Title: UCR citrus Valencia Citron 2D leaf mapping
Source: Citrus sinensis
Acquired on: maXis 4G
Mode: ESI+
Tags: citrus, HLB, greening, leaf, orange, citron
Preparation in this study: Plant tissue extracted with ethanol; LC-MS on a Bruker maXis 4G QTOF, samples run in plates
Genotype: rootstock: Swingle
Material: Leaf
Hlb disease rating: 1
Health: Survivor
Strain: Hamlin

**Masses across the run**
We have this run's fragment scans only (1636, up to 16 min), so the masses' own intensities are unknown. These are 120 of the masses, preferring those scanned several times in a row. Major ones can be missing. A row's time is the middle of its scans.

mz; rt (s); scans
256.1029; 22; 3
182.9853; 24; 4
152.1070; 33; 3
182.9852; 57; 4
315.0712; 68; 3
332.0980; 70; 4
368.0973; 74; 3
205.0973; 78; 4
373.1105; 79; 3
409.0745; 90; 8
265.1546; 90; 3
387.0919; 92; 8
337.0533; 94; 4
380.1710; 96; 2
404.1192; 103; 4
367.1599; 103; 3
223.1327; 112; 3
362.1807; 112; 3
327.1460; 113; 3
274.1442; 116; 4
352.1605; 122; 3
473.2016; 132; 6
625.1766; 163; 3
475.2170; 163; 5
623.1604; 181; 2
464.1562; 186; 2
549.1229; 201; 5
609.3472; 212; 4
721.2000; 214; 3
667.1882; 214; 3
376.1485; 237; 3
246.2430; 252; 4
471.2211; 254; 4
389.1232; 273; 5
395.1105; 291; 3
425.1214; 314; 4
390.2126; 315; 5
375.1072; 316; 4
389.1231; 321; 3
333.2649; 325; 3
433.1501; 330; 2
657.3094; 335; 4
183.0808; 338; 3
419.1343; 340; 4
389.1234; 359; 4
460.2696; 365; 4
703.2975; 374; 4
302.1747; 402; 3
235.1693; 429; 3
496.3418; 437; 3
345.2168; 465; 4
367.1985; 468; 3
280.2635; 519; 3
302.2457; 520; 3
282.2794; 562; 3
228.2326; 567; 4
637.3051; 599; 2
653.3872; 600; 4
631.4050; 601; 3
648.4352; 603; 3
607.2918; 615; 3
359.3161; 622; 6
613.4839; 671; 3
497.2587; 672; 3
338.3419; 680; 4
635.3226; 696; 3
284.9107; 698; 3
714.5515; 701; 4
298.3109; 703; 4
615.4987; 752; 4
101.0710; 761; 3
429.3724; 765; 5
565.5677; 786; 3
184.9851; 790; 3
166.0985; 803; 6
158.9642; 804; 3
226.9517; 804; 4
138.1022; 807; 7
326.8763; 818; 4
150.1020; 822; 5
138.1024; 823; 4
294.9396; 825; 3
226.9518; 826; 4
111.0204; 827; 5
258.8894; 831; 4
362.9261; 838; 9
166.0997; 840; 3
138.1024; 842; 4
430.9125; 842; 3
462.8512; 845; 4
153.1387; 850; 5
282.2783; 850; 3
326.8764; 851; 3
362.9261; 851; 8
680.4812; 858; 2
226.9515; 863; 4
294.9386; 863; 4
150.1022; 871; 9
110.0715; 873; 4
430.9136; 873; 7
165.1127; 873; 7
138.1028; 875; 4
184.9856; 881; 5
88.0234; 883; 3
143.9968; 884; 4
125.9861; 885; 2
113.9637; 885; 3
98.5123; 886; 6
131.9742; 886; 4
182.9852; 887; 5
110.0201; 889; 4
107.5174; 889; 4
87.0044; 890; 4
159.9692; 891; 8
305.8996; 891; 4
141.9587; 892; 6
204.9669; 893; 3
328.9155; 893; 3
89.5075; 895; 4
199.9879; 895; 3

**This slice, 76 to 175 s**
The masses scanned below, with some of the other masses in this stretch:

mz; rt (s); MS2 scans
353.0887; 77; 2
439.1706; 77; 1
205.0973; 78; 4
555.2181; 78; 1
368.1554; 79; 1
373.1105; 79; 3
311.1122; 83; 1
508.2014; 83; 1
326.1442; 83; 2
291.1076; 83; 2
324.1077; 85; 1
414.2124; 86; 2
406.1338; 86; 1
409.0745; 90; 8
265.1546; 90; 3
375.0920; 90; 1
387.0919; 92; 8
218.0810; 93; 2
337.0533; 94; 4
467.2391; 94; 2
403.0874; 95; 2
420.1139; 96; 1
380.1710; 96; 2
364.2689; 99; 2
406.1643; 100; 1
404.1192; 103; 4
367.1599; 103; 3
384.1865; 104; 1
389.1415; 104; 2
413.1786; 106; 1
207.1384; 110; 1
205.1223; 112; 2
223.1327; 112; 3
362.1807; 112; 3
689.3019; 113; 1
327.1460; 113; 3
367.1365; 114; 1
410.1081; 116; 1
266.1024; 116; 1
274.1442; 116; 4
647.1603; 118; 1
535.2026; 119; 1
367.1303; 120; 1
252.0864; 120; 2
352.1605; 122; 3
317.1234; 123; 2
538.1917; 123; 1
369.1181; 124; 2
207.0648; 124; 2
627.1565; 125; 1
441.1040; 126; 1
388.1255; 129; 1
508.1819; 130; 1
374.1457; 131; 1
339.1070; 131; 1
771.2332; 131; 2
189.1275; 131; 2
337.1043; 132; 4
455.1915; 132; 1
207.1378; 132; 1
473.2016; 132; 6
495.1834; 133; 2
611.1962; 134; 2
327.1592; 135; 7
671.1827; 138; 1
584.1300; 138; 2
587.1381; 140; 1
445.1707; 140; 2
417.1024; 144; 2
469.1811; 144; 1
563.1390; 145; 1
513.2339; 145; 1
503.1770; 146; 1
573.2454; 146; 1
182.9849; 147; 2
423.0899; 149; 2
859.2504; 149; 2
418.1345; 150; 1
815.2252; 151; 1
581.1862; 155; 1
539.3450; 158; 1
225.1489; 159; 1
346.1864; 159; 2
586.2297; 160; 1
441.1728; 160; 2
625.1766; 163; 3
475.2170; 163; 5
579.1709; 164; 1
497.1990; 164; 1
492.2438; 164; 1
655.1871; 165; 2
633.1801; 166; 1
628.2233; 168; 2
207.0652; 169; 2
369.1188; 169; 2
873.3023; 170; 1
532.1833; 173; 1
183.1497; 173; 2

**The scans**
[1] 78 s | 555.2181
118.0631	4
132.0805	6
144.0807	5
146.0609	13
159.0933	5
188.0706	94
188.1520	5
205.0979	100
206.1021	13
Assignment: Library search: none. No formula scored well. Fragments with one fitting formula: 144.0807 C10H10N+, 132.0805 C9H10N+.

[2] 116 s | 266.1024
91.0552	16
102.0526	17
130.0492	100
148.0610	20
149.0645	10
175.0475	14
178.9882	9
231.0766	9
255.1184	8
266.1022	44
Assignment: Likely formula C13H15NO5 ([M+H]+, ion C13H16NO5+). This scan alone may not settle the call. Estimated probability 0.81.
Structure candidates for C13H15NO5 [M+H]+, most likely first: N-Phenylacetylglutamic acid, O=C(O)CCC(NC(=O)Cc1ccccc1)C(=O)O (19%) | other (81%)
Peak assignments: 266.1022 C13H16NO5+ precursor | 148.0610 C5H10NO4+ | 130.0492 C5H8NO3+ | 91.0552 C7H7+

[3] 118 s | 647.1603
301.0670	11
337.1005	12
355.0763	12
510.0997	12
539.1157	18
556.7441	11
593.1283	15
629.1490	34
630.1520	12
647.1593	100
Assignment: Tentative composition C28H32NaO16+. This scan alone may not settle the call. Estimated probability 0.75.
Peak assignments: 647.1593 C28H32NaO16+ precursor | 629.1490 C28H30NaO15+

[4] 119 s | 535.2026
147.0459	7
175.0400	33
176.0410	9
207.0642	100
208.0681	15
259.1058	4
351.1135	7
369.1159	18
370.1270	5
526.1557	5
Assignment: Likely formula C23H34O14 ([M+H]+, ion C23H35O14+). Estimated probability 0.95.
Structure candidates for C23H34O14 [M+H]+, most likely first: COc1cc(C=CC(=O)OCC2OC(OCC(O)C(O)C(O)C(C)O)C(O)C(O)C2O)cc(OC)c1O (in silico) (20%) | other (80%)
Peak assignments: 369.1159 C17H21O9+ | 351.1135 C10H23O13+ | 207.0642 C11H11O4+ | 175.0400 C10H7O3+

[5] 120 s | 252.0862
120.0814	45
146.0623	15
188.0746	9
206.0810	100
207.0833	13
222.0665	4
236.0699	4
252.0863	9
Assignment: Tentatively n-carboxyacetyl-d-phenylalanine, O=C(O)CC(=O)NC(Cc1ccccc1)C(=O)O (C12H13NO5, [M+H]+). Estimated probability 0.51. Class: Carboxylic acids and derivatives. This scan alone may not settle the call.
Structure candidates for C12H13NO5 [M+H]+, most likely first: n-carboxyacetyl-d-phenylalanine, O=C(O)CC(=O)NC(Cc1ccccc1)C(=O)O (51%) | other (49%)
Peak assignments: 252.0863 C12H14NO5+ precursor | 206.0810 C11H12NO3+ | 120.0814 C8H10N+

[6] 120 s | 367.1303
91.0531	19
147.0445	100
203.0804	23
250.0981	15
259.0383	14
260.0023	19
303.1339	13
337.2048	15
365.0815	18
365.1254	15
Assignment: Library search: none. Tentative formulas, best first: C20H19N2O5+, score 0.09.

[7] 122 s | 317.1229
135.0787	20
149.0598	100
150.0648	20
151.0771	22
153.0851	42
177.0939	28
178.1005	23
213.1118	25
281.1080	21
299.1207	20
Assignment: Tentative composition C14H21O8+. This scan alone may not settle the call. Some main peaks are unassigned, so the spectrum may be mixed.

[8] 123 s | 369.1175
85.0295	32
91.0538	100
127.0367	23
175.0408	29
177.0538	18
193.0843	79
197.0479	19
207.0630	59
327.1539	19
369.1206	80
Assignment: Tentative composition C17H21O9+. Estimated probability 0.63.
Peak assignments: 369.1206 C17H21O9+ precursor | 207.0630 C11H11O4+ | 193.0843 C11H13O3+ | 177.0538 C10H9O3+ | 91.0538 C7H7+ | 85.0295 C4H5O2+

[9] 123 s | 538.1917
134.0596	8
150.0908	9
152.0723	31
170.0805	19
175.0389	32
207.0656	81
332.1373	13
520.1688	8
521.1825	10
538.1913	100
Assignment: Likely formula C25H31NO12 ([M+H]+, ion C25H32NO12+). This scan alone may not settle the call. Estimated probability 0.92.
Structure candidates for C25H31NO12 [M+H]+, most likely first: COc1cc(C=CC(=O)OCC2OC(OCc3cnc(C)c(O)c3CO)C(O)C(O)C2O)cc(OC)c1O (in silico) (16%) | other (84%)
Peak assignments: 538.1913 C25H32NO12+ precursor | 207.0656 C11H11O4+ | 175.0389 C10H7O3+ | 170.0805 C8H12NO3+ | 150.0908 C9H12NO+ | 134.0596 C8H8NO+

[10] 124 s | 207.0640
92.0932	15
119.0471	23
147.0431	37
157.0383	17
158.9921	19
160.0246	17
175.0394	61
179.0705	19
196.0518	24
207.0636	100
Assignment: Tentative composition C11H11O4+.

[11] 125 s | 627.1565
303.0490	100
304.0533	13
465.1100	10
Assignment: Likely formula C27H30O17 ([M+H]+, ion C27H31O17+). Estimated probability 0.89. Class: Flavonoids.
Structure candidates for C27H30O17 [M+H]+, most likely first: q-Gal-glu, O=c1c(OC2OC(CO)C(O)C(O)C2O)c(-c2ccc(O)c(O)c2)oc2cc(OC3OC(CO)C(O)C(O)C3O)cc(O)c12 (41%) | Quercetin-3,4'-O-di-beta-glucoside, O=c1c(OC2OC(CO)C(O)C(O)C2O)c(-c2ccc(OC3OC(CO)C(O)C(O)C3O)c(O)c2)oc2cc(O)cc(O)c12 (8%) | Linocinamarin, O=c1c(OC2OC(CO)C(O)C(O)C2O)c(-c2ccc(O)cc2)oc2c(OC3OC(CO)C(O)C(O)C3O)c(O)cc(O)c12 (7%) | Quercetin 3-gentiobioside, O=c1c(OC2OC(COC3OC(CO)C(O)C(O)C3O)C(O)C(O)C2O)c(-c2ccc(O)c(O)c2)oc2cc(O)cc(O)c12 (4%) | other (40%)
Peak assignments: 303.0490 C15H11O7+

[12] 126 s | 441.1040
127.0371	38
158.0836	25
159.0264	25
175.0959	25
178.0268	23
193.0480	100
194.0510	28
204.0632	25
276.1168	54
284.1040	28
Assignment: Tentative composition C19H21O12+. This scan alone may not settle the call. Some main peaks are unassigned, so the spectrum may be mixed.

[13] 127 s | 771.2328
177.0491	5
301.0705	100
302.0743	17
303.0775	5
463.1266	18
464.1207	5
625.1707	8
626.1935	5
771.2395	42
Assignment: Likely formula C34H42O20 ([M+H]+, ion C34H43O20+). Estimated probability 0.75. Class: Flavonoids.
Peak assignments: 771.2395 C34H43O20+ precursor | 625.1707 C28H33O16+ | 301.0705 C16H13O6+

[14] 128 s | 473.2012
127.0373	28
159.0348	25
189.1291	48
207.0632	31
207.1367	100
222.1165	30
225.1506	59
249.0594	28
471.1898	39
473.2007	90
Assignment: Tentative composition C22H33O11+.

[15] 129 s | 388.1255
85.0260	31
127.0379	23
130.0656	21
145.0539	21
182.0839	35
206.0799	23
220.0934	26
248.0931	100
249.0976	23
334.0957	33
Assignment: Tentative composition C16H22NO10+. This scan alone may not settle the call.

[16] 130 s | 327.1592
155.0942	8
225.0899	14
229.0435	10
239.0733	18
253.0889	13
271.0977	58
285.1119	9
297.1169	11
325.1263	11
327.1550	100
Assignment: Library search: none. No formula scored well. Losses from the precursor: C3H6 to 285.1119, C4H8 to 271.0977.

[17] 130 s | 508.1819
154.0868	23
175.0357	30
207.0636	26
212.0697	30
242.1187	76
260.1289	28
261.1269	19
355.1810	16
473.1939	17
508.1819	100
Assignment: Likely formula C24H29NO11 ([M+H]+, ion C24H30NO11+). This scan alone may not settle the call. Estimated probability 0.86.
Peak assignments: 508.1819 C24H30NO11+ precursor | 261.1269 C19H17O+ | 260.1289 C15H18NO3+ | 242.1187 C15H16NO2+ | 212.0697 C13H10NO2+ | 207.0636 C11H11O4+ | 154.0868 C8H12NO2+

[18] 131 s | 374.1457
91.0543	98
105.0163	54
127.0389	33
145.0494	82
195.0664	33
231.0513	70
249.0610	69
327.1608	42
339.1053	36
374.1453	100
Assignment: Likely formula C16H20O9 ([M+NH4]+, ion C16H24NO9+). Estimated probability 0.94.
Structure candidates for C16H20O9 [M+NH4]+, most likely first: O=C(O)CC(=O)OCC1OC(OCc2ccccc2)C(O)C(O)C1O (49%) | other (51%)
Peak assignments: 374.1453 C16H24NO9+ precursor | 339.1053 C16H19O8+ | 249.0610 C9H13O8+ | 231.0513 C9H11O7+ | 195.0664 C10H11O4+ | 145.0494 C6H9O4+ | 127.0389 C6H7O3+ | 91.0543 C7H7+

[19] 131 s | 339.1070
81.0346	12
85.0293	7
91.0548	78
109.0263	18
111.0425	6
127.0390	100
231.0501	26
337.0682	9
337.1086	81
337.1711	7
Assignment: Appears at about the same time as scan 18, and together they fit one molecule, C16H20O9, as [M+NH4]+ there and [M+H-H2O]+ here. The ion is then C16H19O8+.
Peak assignments: 231.0501 C9H11O7+ | 127.0390 C6H7O3+ | 111.0425 C6H7O2+ | 91.0548 C7H7+ | 85.0293 C4H5O2+ | 81.0346 C5H5O+

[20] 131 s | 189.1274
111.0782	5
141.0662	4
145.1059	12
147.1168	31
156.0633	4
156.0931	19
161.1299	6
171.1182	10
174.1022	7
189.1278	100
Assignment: Likely formula C13H16O ([M+H]+, ion C13H17O+). Estimated probability 0.81.
Structure candidates for C13H16O [M+H]+, most likely first: 3,3,5,6-Tetramethyl-1-indanone, Cc1cc2c(cc1C)C(C)(C)CC2=O (7%) | 4,6,10-trimethylspiro[4.5]deca-3,6,9-trien-8-one, CC1=CCCC12C(C)=CC(=O)C=C2C (7%) | 4,4,6,6-tetramethylinden-5-one, CC1(C)C=C2C=CC=C2C(C)(C)C1=O (6%) | 3-ethyl-8a-methyl-2,3-dihydroazulen-1-one, CCC1CC(=O)C2(C)C=CC=CC=C12 (6%) | 3-(2,4,6-trimethylphenyl)cyclobutan-1-one, Cc1cc(C)c(C2CC(=O)C2)c(C)c1 (4%) | other (70%)
Peak assignments: 189.1278 C13H17O+ precursor | 171.1182 C13H15+ | 147.1168 C11H15+

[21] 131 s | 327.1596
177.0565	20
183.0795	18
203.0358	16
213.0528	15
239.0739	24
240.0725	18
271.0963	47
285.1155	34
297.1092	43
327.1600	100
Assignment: Tentative composition C20H23O4+.

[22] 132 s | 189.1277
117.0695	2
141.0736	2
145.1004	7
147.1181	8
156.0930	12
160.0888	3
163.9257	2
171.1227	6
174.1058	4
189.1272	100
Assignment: Likely formula C13H16O ([M+H]+, ion C13H17O+). Estimated probability 0.81.
Structure candidates for C13H16O [M+H]+, most likely first: 3,3,5,6-Tetramethyl-1-indanone, Cc1cc2c(cc1C)C(C)(C)CC2=O (18%) | 4,6,10-trimethylspiro[4.5]deca-3,6,9-trien-8-one, CC1=CCCC12C(C)=CC(=O)C=C2C (6%) | 6-ethyl-3,3-dimethyl-2H-inden-1-one, CCc1ccc2c(c1)C(=O)CC2(C)C (5%) | other (71%)
Peak assignments: 189.1272 C13H17O+ precursor | 147.1181 C11H15+ | 145.1004 C11H13+ | 117.0695 C9H9+

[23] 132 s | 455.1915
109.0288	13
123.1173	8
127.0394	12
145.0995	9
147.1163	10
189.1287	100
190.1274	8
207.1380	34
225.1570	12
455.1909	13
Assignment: Ion formula C22H31O10+; adduct and structure open. Estimated probability 0.99.
Peak assignments: 455.1909 C22H31O10+ precursor | 207.1380 C13H19O2+ | 189.1287 C13H17O+ | 147.1163 C11H15+ | 127.0394 C6H7O3+ | 123.1173 C9H15+ | 109.0288 C6H5O2+

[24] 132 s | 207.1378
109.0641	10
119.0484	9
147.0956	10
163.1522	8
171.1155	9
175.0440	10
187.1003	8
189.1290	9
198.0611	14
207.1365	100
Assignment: Tentative composition C13H19O2+.

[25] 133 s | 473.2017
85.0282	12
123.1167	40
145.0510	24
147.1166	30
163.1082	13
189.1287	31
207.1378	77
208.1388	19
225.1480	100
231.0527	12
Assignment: Likely formula C22H32O11 ([M+H]+, ion C22H33O11+). Estimated probability 0.89.
Peak assignments: 225.1480 C13H21O3+ | 207.1378 C13H19O2+ | 189.1287 C13H17O+ | 147.1166 C11H15+ | 123.1167 C9H15+ | 85.0282 C4H5O2+

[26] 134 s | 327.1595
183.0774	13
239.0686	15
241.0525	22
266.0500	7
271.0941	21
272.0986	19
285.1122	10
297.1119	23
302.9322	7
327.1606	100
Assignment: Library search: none. No formula scored well. Losses from the precursor: C3H6 to 285.1122.

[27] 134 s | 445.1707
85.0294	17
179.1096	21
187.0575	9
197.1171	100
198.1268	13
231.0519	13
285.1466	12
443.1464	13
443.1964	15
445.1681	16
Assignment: Tentative composition C20H29O11+. This scan alone may not settle the call. Estimated probability 0.79.
Peak assignments: 445.1681 C20H29O11+ precursor | 285.1466 C18H21O3+ | 197.1171 C11H17O3+ | 85.0294 C4H5O2+

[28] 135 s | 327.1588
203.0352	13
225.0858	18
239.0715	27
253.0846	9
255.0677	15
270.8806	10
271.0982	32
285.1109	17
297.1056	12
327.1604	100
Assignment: Tentative composition C20H23O4+.

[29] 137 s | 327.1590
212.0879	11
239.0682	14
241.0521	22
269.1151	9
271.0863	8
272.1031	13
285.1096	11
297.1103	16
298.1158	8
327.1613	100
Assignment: Tentative composition C20H23O4+.

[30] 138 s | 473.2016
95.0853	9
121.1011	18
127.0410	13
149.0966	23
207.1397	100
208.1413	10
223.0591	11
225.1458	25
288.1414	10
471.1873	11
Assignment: Tentative composition C22H33O11+. Estimated probability 0.82.
Peak assignments: 223.0591 C11H11O5+ | 207.1397 C13H19O2+ | 149.0966 C10H13O+ | 121.1011 C9H13+ | 95.0853 C7H11+

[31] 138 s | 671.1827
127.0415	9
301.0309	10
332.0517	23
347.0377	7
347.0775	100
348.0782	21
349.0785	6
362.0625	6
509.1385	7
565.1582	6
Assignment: Likely formula C29H34O18 ([M+H]+, ion C29H35O18+). Estimated probability 0.92.
Peak assignments: 565.1582 C26H29O14+ | 349.0785 C13H17O11+ | 347.0775 C17H15O8+ | 347.0377 C16H11O9+

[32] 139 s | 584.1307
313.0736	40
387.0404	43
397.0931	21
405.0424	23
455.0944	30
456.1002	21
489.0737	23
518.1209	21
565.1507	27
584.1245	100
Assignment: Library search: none. No formula scored well.

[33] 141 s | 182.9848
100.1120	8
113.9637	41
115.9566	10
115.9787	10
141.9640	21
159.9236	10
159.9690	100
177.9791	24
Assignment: Likely inorganic or metal-containing ion. Estimated probability 0.80.

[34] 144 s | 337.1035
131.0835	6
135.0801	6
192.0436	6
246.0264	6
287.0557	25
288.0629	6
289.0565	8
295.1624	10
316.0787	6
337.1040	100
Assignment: Tentative composition C27H13+. Possibly formed in the source.

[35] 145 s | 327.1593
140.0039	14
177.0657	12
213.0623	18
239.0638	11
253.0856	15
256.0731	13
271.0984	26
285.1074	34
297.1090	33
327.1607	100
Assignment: Tentative composition C20H23O4+. Some main peaks are unassigned, so the spectrum may be mixed.

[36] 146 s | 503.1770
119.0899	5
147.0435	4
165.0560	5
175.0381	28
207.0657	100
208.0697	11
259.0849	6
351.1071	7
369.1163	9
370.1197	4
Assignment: Likely formula C22H30O13 ([M+H]+, ion C22H31O13+). Estimated probability 0.93. Class: Fatty Acyls.
Peak assignments: 369.1163 C17H21O9+ | 351.1071 C17H19O8+ | 207.0657 C11H11O4+ | 175.0381 C10H7O3+ | 147.0435 C9H7O2+

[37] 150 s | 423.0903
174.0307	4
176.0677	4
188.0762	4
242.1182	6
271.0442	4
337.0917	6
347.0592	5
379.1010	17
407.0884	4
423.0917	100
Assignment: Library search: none. No formula scored well. Losses from the precursor: CO2 to 379.1010, C3H2O3 to 337.0917.

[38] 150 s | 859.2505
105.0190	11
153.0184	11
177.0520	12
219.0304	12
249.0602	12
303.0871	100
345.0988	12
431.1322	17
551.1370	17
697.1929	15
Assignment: Likely formula C37H46O23 ([M+H]+, ion C37H47O23+). Estimated probability 0.86. Class: Flavonoids.
Peak assignments: 697.1929 C31H37O18+ | 551.1370 C25H27O14+ | 431.1322 C22H23O9+ | 345.0988 C18H17O7+ | 303.0871 C16H15O6+ | 249.0602 C9H13O8+ | 219.0304 C11H7O5+ | 153.0184 C7H5O4+ | 105.0190 C3H5O4+

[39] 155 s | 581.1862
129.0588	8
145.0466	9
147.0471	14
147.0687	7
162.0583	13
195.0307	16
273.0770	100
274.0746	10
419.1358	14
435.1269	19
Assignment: Ion formula C27H33O14+; adduct and structure open. Estimated probability 1.00. Class: Flavonoids.
Structure candidates for C27H32O14 [M+H]+, most likely first: Naringenin-7-O-rutinoside, CC1OC(OCC2OC(Oc3cc(O)c4c(c3)OC(c3ccc(O)cc3)CC4=O)C(O)C(O)C2O)C(O)C(O)C1O (8%) | CC1OC(Oc2cc(O)c3c(c2)OC(c2ccc(O)cc2)CC3=O)C(OC2OC(CO)C(O)C(O)C2O)C(O)C1O (4%) | other (88%)
Peak assignments: 435.1269 C21H23O10+ | 419.1358 C21H23O9+ | 273.0770 C15H13O5+

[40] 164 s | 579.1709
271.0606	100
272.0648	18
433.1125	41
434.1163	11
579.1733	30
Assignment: Ion formula C27H31O14+; adduct and structure open. Estimated probability 1.00.
Peak assignments: 579.1733 C27H31O14+ precursor | 433.1125 C21H21O10+ | 271.0606 C15H11O5+

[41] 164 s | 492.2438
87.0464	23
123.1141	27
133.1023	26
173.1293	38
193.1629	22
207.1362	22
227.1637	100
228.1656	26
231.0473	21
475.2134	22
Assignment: Tentative composition C22H38NO11+. Estimated probability 0.70.
Peak assignments: 475.2134 C22H35O11+ | 227.1637 C13H23O3+ | 207.1362 C13H19O2+ | 133.1023 C10H13+

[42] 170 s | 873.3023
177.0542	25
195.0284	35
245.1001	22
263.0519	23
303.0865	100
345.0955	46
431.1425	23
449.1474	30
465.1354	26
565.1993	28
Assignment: Tentative composition C39H53O22+. Estimated probability 0.60.
Peak assignments: 565.1993 C20H37O18+ | 345.0955 C18H17O7+ | 303.0865 C16H15O6+ | 245.1001 C11H17O6+ | 195.0284 C9H7O5+ | 177.0542 C10H9O3+

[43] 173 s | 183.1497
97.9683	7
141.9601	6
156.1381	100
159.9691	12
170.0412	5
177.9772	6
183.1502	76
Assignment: Likely formula C10H18N2O ([M+H]+, ion C10H19N2O+). Estimated probability 0.90.
Peak assignments: 183.1502 C10H19N2O+ precursor | 156.1381 C9H18NO+

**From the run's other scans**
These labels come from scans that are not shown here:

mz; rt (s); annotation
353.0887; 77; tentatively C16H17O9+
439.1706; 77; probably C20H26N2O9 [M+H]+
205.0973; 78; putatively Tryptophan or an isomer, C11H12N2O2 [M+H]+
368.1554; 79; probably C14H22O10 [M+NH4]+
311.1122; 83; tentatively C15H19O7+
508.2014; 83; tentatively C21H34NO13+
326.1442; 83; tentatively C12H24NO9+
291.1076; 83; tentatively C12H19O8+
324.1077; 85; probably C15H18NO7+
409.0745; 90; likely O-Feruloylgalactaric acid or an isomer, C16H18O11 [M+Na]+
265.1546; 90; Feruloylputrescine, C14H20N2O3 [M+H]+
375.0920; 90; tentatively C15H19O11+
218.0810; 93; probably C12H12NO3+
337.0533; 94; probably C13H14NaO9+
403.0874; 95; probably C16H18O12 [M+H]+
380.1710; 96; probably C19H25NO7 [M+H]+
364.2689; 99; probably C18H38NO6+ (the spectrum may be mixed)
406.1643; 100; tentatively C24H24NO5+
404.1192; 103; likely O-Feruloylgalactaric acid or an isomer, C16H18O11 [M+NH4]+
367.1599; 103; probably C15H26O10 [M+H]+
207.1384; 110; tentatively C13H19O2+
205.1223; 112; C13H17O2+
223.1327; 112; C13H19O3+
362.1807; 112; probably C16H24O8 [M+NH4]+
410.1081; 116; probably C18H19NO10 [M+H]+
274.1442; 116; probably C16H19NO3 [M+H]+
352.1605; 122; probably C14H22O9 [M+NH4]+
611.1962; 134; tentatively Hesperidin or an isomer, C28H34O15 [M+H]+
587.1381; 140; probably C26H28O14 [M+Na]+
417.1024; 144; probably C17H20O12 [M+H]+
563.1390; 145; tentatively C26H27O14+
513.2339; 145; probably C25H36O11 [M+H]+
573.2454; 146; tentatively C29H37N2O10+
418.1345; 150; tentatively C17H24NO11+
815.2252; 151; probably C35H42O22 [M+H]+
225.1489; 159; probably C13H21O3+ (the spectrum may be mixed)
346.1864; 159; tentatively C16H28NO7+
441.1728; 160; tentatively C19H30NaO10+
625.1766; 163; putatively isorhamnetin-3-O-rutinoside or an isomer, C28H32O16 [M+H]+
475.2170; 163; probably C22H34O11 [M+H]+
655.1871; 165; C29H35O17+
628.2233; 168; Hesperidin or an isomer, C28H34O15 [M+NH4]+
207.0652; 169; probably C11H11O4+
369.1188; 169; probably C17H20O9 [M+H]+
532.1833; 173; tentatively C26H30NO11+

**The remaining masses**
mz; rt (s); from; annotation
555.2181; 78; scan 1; unknown
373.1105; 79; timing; probably [M+Na]+ of the molecule that gives 368.1554 (C14H22O10)
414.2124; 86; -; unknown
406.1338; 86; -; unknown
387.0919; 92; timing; probably [M+H]+ of the molecule that gives 409.0745 (likely O-Feruloylgalactaric acid or an isomer)
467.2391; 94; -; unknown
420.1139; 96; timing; probably [M+NH4]+ of the molecule that gives 403.0874 (C16H18O12)
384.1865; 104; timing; probably [M+NH4]+ of the molecule that gives 367.1599 (C15H26O10)
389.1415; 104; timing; probably [M+Na]+ of the molecule that gives 367.1599 (C15H26O10)
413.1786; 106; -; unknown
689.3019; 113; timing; probably [2M+H]+ of the molecule that gives 362.1807 (C16H24O8)
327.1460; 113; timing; probably [M+H-H2O]+ of the molecule that gives 362.1807 (C16H24O8)
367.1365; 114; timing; probably [M+Na]+ of the molecule that gives 362.1807 (C16H24O8)
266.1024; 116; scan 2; probably C13H15NO5 [M+H]+
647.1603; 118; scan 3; tentatively C28H32NaO16+
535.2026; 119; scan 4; probably C23H34O14 [M+H]+
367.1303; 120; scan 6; unknown
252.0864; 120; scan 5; tentatively n-carboxyacetyl-d-phenylalanine, C12H13NO5 [M+H]+
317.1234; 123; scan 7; tentatively C14H21O8+ (the spectrum may be mixed)
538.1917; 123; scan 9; probably C25H31NO12 [M+H]+
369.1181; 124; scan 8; tentatively C17H21O9+
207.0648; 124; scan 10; tentatively C11H11O4+
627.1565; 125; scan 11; probably C27H30O17 [M+H]+
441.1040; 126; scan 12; tentatively C19H21O12+ (the spectrum may be mixed)
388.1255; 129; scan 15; tentatively C16H22NO10+
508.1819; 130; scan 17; probably C24H29NO11 [M+H]+
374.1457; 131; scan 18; probably C16H20O9 [M+NH4]+
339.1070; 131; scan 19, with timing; probably [M+H-H2O]+ of the molecule that gives 374.1457 (C16H20O9)
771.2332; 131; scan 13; probably C34H42O20 [M+H]+
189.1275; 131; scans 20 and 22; probably C13H16O [M+H]+
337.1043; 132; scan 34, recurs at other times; tentatively C27H13+ (perhaps background, or a peak's tail)
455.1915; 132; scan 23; C22H31O10+
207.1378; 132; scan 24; tentatively C13H19O2+
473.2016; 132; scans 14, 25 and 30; probably C22H32O11 [M+H]+
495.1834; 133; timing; probably [M+Na]+ of the molecule that gives 473.2016 (C22H32O11)
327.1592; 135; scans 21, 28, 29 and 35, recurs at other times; tentatively C20H23O4+ (perhaps background, or a peak's tail)
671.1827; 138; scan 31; probably C29H34O18 [M+H]+
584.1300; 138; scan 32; unknown
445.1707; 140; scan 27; tentatively C20H29O11+
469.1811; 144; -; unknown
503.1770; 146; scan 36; probably C22H30O13 [M+H]+
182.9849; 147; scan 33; probably an inorganic or metal-containing ion
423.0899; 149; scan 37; unknown
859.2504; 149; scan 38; probably C37H46O23 [M+H]+
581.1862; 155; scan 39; C27H33O14+
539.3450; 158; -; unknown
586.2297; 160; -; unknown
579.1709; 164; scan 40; C27H31O14+
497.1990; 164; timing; probably [M+Na]+ of the molecule that gives 475.2170 (C22H34O11)
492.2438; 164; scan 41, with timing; probably [M+NH4]+ of the molecule that gives 475.2170 (C22H34O11)
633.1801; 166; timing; probably [M+Na]+ of the molecule that gives 628.2233 (Hesperidin or an isomer)
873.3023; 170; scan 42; tentatively C39H53O22+
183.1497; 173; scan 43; probably C10H18N2O [M+H]+

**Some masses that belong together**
- At 79 s, 2 masses probably come from one molecule, C14H22O10: 368.1554 [M+NH4]+ and 373.1105 [M+Na]+.
- At 90 s, 2 masses probably come from one molecule, likely O-Feruloylgalactaric acid or an isomer (C16H18O11): 409.0745 [M+Na]+ and 387.0919 [M+H]+.
- At 95 s, 2 masses probably come from one molecule, C16H18O12: 403.0874 [M+H]+ and 420.1139 [M+NH4]+.
- At 103 s, 3 masses probably come from one molecule, C15H26O10: 367.1599 [M+H]+, 389.1415 [M+Na]+ and 384.1865 [M+NH4]+.
- At 112 s, 4 masses probably come from one molecule, C16H24O8: 362.1807 [M+NH4]+, 367.1365 [M+Na]+, 327.1460 [M+H-H2O]+ and 689.3019 [2M+H]+.
- At 131 s, 2 masses probably come from one molecule, C16H20O9: 374.1457 [M+NH4]+ and 339.1070 [M+H-H2O]+.
- At 132 s, 2 masses probably come from one molecule, C22H32O11: 473.2016 [M+H]+ and 495.1834 [M+Na]+.
- At 163 s, 3 masses probably come from one molecule, C22H34O11: 475.2170 [M+H]+, 497.1990 [M+Na]+ and 492.2438 [M+NH4]+.
- At 168 s, 2 masses probably come from one molecule, Hesperidin or an isomer (C28H34O15): 628.2233 [M+NH4]+ and 633.1801 [M+Na]+.